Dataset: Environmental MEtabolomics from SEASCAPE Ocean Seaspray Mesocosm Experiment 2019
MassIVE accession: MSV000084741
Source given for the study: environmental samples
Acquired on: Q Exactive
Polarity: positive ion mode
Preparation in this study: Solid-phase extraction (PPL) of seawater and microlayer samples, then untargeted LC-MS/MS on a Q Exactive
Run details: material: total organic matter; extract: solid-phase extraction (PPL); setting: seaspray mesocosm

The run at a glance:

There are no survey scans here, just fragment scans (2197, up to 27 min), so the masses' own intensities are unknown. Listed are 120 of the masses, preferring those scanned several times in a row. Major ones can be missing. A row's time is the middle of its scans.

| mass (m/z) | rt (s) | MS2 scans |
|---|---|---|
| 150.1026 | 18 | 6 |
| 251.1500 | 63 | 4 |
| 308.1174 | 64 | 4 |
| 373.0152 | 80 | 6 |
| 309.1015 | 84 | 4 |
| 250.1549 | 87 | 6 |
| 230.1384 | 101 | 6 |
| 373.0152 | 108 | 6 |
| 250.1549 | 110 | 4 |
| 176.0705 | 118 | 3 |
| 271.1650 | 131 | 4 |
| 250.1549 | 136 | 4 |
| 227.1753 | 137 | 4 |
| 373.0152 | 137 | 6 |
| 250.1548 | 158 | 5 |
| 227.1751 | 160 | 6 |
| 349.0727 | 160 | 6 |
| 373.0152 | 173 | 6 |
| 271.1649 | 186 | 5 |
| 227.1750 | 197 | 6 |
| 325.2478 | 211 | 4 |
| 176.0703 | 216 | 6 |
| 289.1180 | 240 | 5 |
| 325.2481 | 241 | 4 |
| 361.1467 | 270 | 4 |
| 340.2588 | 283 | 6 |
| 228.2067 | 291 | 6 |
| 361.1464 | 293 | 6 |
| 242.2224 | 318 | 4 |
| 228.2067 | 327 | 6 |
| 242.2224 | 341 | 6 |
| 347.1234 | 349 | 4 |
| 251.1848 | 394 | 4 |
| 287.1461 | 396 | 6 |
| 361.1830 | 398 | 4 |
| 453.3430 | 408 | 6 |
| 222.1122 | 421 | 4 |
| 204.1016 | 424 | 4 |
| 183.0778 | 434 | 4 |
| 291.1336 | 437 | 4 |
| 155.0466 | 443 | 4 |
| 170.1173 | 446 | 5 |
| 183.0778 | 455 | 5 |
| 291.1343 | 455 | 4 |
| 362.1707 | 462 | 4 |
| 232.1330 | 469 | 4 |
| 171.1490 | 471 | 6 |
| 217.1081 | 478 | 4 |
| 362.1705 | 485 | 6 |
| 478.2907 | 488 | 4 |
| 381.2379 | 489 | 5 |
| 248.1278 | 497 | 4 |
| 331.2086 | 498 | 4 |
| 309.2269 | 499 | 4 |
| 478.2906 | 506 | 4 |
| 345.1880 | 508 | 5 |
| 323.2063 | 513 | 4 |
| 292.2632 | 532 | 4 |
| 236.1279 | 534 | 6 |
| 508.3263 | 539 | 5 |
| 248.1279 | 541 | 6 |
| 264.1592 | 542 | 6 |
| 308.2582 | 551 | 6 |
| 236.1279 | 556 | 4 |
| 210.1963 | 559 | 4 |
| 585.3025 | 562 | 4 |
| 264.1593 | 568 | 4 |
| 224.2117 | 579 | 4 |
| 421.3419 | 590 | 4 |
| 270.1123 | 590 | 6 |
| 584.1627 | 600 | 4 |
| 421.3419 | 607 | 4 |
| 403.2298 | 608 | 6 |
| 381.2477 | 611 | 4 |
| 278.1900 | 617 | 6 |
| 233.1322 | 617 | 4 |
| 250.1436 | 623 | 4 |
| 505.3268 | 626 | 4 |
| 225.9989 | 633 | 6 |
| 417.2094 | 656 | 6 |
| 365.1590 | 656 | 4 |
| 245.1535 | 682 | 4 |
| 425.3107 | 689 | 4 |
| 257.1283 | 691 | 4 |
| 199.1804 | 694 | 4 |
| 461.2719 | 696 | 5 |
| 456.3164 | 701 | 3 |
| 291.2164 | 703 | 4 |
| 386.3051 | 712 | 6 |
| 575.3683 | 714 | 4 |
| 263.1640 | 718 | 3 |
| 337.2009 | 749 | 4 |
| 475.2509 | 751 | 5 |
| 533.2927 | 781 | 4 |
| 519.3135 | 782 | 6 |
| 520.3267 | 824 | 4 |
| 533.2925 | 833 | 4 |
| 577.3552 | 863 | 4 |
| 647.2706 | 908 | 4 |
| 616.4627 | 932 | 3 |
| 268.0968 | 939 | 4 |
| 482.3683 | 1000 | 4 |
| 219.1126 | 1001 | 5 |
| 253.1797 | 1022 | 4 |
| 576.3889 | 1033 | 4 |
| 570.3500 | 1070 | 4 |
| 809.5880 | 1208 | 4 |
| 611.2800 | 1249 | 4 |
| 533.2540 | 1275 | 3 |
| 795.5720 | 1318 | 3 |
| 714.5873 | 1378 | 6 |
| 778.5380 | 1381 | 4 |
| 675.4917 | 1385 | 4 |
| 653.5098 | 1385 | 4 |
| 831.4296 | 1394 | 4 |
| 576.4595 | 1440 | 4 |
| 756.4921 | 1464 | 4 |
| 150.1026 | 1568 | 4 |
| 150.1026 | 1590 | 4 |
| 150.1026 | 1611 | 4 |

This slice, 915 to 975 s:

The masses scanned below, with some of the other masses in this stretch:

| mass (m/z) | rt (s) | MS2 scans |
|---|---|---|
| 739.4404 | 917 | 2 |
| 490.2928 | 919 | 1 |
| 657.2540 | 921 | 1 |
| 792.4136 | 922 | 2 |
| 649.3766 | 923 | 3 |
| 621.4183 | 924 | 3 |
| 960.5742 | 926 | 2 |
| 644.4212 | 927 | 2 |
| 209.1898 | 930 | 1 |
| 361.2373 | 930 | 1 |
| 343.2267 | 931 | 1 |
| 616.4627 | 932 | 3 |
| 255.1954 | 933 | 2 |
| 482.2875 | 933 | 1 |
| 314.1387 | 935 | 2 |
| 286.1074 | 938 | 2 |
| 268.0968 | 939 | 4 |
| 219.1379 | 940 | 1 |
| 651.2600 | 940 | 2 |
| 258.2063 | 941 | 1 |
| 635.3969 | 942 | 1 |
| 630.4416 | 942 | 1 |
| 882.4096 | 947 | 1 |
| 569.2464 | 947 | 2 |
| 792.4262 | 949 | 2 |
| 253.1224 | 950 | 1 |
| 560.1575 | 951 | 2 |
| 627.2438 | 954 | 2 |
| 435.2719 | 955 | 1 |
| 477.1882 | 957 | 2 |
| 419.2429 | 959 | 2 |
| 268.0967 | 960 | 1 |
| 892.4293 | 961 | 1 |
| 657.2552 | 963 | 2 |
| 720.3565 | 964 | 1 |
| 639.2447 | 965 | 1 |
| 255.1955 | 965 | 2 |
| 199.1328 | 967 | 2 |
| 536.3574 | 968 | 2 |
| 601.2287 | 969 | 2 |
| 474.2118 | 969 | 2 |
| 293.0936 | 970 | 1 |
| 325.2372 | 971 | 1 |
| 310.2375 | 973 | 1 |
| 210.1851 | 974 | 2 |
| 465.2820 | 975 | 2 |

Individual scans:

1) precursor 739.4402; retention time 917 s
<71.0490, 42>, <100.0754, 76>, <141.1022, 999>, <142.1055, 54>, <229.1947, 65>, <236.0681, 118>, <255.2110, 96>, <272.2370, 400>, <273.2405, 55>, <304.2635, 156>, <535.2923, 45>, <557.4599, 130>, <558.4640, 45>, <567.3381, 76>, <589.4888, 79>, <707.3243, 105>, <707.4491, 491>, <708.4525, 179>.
By mass alone: 141.1022 C7H13N2O+, 100.0754 C5H10NO+.

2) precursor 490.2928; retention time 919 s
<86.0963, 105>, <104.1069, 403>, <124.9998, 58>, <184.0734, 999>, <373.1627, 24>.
[M+H]+ of LPC 16:3, C24H44NO7P (rule-based lipid annotation).
Peaks:
- 86.0963 C5H12N+
- 104.1069 C5H14NO+
- 124.9998 C2H6O4P+
- 184.0734 C5H15NO4P+

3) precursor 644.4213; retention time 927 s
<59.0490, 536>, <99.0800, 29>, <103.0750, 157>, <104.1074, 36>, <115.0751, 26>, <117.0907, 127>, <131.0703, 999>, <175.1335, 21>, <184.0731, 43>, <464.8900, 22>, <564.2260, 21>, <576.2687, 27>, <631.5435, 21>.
Likely formula C30H58O13 ([M+NH4]+, ion C30H62NO13+). Estimated probability 0.88.
Peaks:
- 59.0490 C3H7O+
- 103.0750 C5H11O2+
- 117.0907 C6H13O2+
- 131.0703 C6H11O3+

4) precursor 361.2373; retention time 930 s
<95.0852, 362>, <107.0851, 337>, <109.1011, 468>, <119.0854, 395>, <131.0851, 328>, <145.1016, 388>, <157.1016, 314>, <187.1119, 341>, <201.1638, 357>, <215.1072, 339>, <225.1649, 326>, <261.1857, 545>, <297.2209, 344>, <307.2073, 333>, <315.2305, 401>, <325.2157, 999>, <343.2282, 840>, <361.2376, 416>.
The ion is C22H33O4+. Estimated probability 1.00.
Peaks:
- 95.0852 C7H11+
- 107.0851 C8H11+
- 109.1011 C8H13+
- 119.0854 C9H11+
- 131.0851 C10H11+
- 145.1016 C11H13+
- 157.1016 C12H13+
- 187.1119 C13H15O+
- 201.1638 C15H21+
- 215.1072 C14H15O2+
- 297.2209 C21H29O+
- 315.2305 C21H31O2+
- 325.2157 C22H29O2+
- 361.2376 precursor

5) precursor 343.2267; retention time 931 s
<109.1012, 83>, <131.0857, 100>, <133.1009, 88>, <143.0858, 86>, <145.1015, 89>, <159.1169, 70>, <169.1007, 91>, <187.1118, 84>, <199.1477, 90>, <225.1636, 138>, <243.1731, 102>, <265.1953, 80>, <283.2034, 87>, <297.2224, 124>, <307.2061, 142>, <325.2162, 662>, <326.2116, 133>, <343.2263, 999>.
The ion is C22H31O3+. Estimated probability 1.00.
Peaks:
- 109.1012 C8H13+
- 131.0857 C10H11+
- 133.1009 C10H13+
- 143.0858 C11H11+
- 145.1015 C11H13+
- 159.1169 C12H15+
- 169.1007 C13H13+
- 187.1118 C13H15O+
- 199.1477 C15H19+
- 225.1636 C17H21+
- 265.1953 C20H25+
- 307.2061 C22H27O+
- 325.2162 C22H29O2+
- 343.2263 precursor

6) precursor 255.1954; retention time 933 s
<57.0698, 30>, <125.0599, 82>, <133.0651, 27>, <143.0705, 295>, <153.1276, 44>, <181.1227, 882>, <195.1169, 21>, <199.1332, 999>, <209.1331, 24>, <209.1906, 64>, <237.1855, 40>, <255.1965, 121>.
The ion is C15H27O3+. Estimated probability 1.00.
Peaks:
- 125.0599 C7H9O2+
- 143.0705 C7H11O3+
- 153.1276 C10H17O+
- 181.1227 C11H17O2+
- 199.1332 C11H19O3+
- 209.1906 C14H25O+
- 237.1855 C15H25O2+
- 255.1965 precursor

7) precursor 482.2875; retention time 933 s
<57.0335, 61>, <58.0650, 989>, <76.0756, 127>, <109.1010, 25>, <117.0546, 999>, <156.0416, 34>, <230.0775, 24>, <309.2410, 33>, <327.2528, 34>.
Likely formula C22H44NO8P ([M+H]+, ion C22H45NO8P+). Estimated probability 0.91.
Peaks:
- 57.0335 C3H5O+
- 58.0650 C3H8N+
- 76.0756 C3H10NO+
- 117.0546 C5H9O3+

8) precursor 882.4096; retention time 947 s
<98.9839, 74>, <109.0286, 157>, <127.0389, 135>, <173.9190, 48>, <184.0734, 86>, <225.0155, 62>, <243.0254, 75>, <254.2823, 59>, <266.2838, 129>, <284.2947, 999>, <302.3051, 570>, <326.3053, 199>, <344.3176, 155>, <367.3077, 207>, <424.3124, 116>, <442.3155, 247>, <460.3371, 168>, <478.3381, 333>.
By mass alone: 127.0389 C6H7O3+, 109.0286 C6H5O2+.

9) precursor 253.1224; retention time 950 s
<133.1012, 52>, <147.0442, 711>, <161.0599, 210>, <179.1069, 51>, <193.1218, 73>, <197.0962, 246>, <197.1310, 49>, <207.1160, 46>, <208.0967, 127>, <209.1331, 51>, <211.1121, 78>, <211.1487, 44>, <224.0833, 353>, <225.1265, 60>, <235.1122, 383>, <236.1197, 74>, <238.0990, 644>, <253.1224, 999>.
The ion is C17H17O2+. Estimated probability 0.99.
Peaks:
- 133.1012 C10H13+
- 147.0442 C9H7O2+
- 161.0599 C10H9O2+
- 197.0962 C14H13O+
- 207.1160 C16H15+
- 209.1331 C16H17+
- 211.1121 C15H15O+
- 224.0833 C15H12O2+•
- 225.1265 C16H17O+
- 235.1122 C17H15O+
- 236.1197 C17H16O+•
- 238.0990 C16H14O2+•
- 253.1224 precursor

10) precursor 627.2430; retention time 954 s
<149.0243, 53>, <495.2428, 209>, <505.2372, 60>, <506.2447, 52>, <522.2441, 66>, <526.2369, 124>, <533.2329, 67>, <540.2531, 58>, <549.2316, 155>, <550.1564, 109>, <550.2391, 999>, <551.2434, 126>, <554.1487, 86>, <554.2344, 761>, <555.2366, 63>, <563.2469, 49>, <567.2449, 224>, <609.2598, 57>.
Tentative composition C31H40NaO12+. A better scan would help confirm this.

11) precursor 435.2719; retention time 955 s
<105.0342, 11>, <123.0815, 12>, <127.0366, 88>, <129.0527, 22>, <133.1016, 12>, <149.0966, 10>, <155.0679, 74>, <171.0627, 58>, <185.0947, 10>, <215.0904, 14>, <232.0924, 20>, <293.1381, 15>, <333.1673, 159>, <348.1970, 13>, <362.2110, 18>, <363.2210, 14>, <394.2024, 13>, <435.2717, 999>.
Tentative composition C23H40NaO6+. Estimated probability 0.51.
Peaks:
- 105.0342 C7H5O+
- 127.0366 C4H8NaO3+
- 129.0527 C4H10NaO3+
- 133.1016 C10H13+
- 149.0966 C10H13O+
- 155.0679 C6H12NaO3+
- 171.0627 C6H12NaO4+
- 215.0904 C10H15O5+
- 333.1673 C17H26NaO5+
- 435.2717 precursor

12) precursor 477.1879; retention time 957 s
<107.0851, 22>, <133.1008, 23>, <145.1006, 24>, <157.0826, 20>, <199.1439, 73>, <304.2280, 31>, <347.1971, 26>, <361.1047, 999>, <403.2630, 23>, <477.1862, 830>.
Unassigned.

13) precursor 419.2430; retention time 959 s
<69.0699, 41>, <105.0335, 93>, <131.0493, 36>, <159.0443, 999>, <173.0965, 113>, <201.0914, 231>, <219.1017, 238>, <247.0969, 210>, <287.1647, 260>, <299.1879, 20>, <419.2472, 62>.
Tentative composition C24H35O6+. Estimated probability 0.64.
Peaks:
- 69.0699 C5H9+
- 105.0335 C7H5O+
- 159.0443 C10H7O2+
- 173.0965 C12H13O+
- 201.0914 C13H13O2+
- 219.1017 C13H15O3+
- 247.0969 C14H15O4+
- 287.1647 C18H23O3+
- 419.2472 precursor

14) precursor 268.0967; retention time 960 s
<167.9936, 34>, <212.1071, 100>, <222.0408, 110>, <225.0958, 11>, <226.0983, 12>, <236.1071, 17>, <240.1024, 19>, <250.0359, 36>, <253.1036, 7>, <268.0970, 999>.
The ion is C16H14NO3+.

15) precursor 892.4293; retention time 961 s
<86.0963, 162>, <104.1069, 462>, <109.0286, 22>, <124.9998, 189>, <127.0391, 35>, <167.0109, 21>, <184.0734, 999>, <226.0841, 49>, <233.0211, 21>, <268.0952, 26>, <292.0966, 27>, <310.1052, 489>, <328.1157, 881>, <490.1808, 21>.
By mass alone: 104.1069 C5H14NO+, 86.0963 C5H12N+. Possible markers: 104.1069 (choline).

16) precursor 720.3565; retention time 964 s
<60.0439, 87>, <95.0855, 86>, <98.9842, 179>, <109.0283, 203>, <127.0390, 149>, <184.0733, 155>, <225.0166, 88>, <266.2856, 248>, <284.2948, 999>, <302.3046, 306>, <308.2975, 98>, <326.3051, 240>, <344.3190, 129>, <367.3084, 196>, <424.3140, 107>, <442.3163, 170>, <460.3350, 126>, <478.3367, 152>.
By mass alone: 127.0390 C6H7O3+, 109.0283 C6H5O2+, 95.0855 C7H11+, 60.0439 C2H6NO+.

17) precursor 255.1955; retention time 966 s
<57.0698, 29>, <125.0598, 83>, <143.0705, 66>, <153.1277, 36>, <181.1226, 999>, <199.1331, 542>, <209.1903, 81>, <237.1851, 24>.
The ion is C15H27O3+. Estimated probability 1.00.
Peaks:
- 125.0598 C7H9O2+
- 143.0705 C7H11O3+
- 181.1226 C11H17O2+
- 199.1331 C11H19O3+
- 209.1903 C14H25O+

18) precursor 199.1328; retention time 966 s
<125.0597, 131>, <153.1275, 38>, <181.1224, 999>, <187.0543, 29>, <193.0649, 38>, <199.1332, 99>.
The ion is C11H19O3+. Estimated probability 1.00.
Peaks:
- 125.0597 C7H9O2+
- 181.1224 C11H17O2+
- 199.1332 precursor

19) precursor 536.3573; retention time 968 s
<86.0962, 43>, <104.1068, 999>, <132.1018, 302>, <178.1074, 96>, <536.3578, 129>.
Formula candidates: C30H50NO7+ 0.88. The first would be C30H49NO7 as [M+H]+. If C30H50NO7+: assigned ions: 178.1074 C7H16NO4+, 132.1018 C6H14NO2+, 104.1068 C5H14NO+, 86.0962 C5H12N+. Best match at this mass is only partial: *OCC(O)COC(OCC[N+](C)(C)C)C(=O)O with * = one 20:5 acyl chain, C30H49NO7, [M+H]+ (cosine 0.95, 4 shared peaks).

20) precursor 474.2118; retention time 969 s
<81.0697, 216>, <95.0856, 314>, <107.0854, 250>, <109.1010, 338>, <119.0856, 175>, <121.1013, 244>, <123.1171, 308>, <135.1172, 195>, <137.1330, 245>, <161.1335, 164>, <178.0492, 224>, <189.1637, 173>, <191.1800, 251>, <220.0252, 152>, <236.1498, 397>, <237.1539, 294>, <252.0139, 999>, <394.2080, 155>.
Likely formula C25H31NO8 ([M+H]+, ion C25H32NO8+). Estimated probability 0.83.
Peaks:
- 81.0697 C6H9+
- 95.0856 C7H11+
- 107.0854 C8H11+
- 109.1010 C8H13+
- 119.0856 C9H11+
- 121.1013 C9H13+
- 123.1171 C9H15+
- 135.1172 C10H15+
- 137.1330 C10H17+
- 178.0492 C9H8NO3+
- 189.1637 C14H21+
- 191.1800 C14H23+
- 236.1498 C10H22NO5+
- 252.0139 C10H6NO7+

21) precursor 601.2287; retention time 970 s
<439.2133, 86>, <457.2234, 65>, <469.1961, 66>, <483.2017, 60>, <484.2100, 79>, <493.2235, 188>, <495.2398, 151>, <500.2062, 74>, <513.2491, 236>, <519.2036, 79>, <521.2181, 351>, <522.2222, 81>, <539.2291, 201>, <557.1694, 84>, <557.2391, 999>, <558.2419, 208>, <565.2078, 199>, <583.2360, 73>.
Likely formula C32H32N4O8 ([M+H]+, ion C32H33N4O8+). Estimated probability 0.80.
Peaks:
- 439.2133 C27H27N4O2+
- 469.1961 C25H29N2O7+
- 495.2398 C30H31N4O3+
- 500.2062 C30H30NO6+
- 513.2491 C30H33N4O4+
- 519.2036 C31H27N4O4+
- 539.2291 C31H31N4O5+
- 557.2391 C31H33N4O6+
- 565.2078 C32H29N4O6+

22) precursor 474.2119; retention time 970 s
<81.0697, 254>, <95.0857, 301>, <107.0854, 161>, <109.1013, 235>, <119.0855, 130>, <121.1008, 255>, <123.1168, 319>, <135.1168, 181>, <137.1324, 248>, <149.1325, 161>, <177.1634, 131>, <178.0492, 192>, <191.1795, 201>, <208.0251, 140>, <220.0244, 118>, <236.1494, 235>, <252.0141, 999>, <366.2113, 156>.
Likely formula C25H31NO8 ([M+H]+, ion C25H32NO8+). Estimated probability 0.84.
Peaks:
- 81.0697 C6H9+
- 95.0857 C7H11+
- 107.0854 C8H11+
- 109.1013 C8H13+
- 119.0855 C9H11+
- 121.1008 C9H13+
- 123.1168 C9H15+
- 135.1168 C10H15+
- 137.1324 C10H17+
- 149.1325 C11H17+
- 177.1634 C13H21+
- 178.0492 C9H8NO3+
- 191.1795 C14H23+
- 220.0244 C10H6NO5+
- 236.1494 C10H22NO5+
- 252.0141 C10H6NO7+

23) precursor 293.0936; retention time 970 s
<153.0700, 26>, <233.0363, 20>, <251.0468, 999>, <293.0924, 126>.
Likely formula C15H17O4P ([M+H]+, ion C15H18O4P+). Estimated probability 0.99.
Peaks:
- 251.0468 C12H12O4P+
- 293.0924 precursor
Possible structures for C15H17O4P [M+H]+ (probability):
- Isopropyl diphenyl phosphate, CC(C)OP(=O)(Oc1ccccc1)Oc1ccccc1 17%
- other 83%

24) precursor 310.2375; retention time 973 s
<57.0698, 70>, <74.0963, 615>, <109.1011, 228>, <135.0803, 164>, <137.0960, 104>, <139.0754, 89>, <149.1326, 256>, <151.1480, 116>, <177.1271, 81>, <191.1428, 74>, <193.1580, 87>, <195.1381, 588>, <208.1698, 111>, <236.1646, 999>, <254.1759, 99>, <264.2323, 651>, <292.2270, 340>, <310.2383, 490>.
Likely formula C18H31NO3 ([M+H]+, ion C18H32NO3+). Estimated probability 0.92.
Peaks:
- 57.0698 C4H9+
- 74.0963 C4H12N+
- 109.1011 C8H13+
- 135.0803 C9H11O+
- 137.0960 C9H13O+
- 139.0754 C8H11O2+
- 149.1326 C11H17+
- 151.1480 C11H19+
- 177.1271 C12H17O+
- 191.1428 C13H19O+
- 193.1580 C13H21O+
- 195.1381 C12H19O2+
- 208.1698 C13H22NO+
- 236.1646 C14H22NO2+
- 264.2323 C17H30NO+
- 292.2270 C18H30NO2+
- 310.2383 precursor

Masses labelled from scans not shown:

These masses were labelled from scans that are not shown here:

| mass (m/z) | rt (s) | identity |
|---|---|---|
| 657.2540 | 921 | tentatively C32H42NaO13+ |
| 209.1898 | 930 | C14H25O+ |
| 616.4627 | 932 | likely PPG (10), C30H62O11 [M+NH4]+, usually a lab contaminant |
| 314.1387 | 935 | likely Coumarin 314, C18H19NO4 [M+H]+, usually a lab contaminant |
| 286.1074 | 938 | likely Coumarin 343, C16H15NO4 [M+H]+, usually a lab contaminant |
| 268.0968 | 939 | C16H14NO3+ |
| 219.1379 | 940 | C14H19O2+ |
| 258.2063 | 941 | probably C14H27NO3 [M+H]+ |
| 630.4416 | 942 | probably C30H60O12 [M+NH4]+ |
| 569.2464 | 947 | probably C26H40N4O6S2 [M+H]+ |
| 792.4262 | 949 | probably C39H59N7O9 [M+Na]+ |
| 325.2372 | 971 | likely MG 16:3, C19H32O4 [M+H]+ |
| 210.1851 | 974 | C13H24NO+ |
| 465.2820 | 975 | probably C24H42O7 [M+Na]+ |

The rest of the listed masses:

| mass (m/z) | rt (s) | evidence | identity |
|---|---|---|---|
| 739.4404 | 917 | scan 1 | no label |
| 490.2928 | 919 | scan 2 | LPC 16:3, C24H44NO7P [M+H]+ |
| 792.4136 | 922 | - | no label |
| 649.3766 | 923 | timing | probably [M+Na]+ of the molecule that gives 644.4212 (C30H58O13) |
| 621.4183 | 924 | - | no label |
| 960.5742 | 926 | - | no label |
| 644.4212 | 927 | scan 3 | probably C30H58O13 [M+NH4]+ |
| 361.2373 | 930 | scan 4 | C22H33O4+ |
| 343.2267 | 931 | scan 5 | C22H31O3+ |
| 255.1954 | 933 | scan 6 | C15H27O3+ |
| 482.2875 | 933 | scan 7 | probably C22H44NO8P [M+H]+ |
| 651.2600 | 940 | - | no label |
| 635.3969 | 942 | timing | probably [M+Na]+ of the molecule that gives 630.4416 (C30H60O12) |
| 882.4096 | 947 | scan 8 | no label |
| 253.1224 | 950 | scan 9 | C17H17O2+ |
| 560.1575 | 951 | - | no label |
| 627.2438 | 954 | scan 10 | tentatively C31H40NaO12+ |
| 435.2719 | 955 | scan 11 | tentatively C23H40NaO6+ |
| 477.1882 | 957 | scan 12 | no label |
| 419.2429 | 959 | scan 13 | tentatively C24H35O6+ |
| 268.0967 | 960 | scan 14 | probably C16H14NO3+ |
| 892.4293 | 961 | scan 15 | no label |
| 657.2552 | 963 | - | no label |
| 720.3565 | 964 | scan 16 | no label |
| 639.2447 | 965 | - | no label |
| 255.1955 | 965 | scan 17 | C15H27O3+ |
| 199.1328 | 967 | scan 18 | C11H19O3+ |
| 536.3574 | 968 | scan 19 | no label |
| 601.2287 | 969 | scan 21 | probably C32H32N4O8 [M+H]+ |
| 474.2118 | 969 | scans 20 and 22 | probably C25H31NO8 [M+H]+ |
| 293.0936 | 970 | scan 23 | probably C15H17O4P [M+H]+ |
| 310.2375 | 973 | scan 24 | probably C18H31NO3 [M+H]+ |

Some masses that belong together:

- At 927 s, 2 masses probably come from one molecule, C30H58O13: 644.4212 [M+NH4]+ and 649.3766 [M+Na]+.
- At 942 s, 2 masses probably come from one molecule, C30H60O12: 630.4416 [M+NH4]+ and 635.3969 [M+Na]+.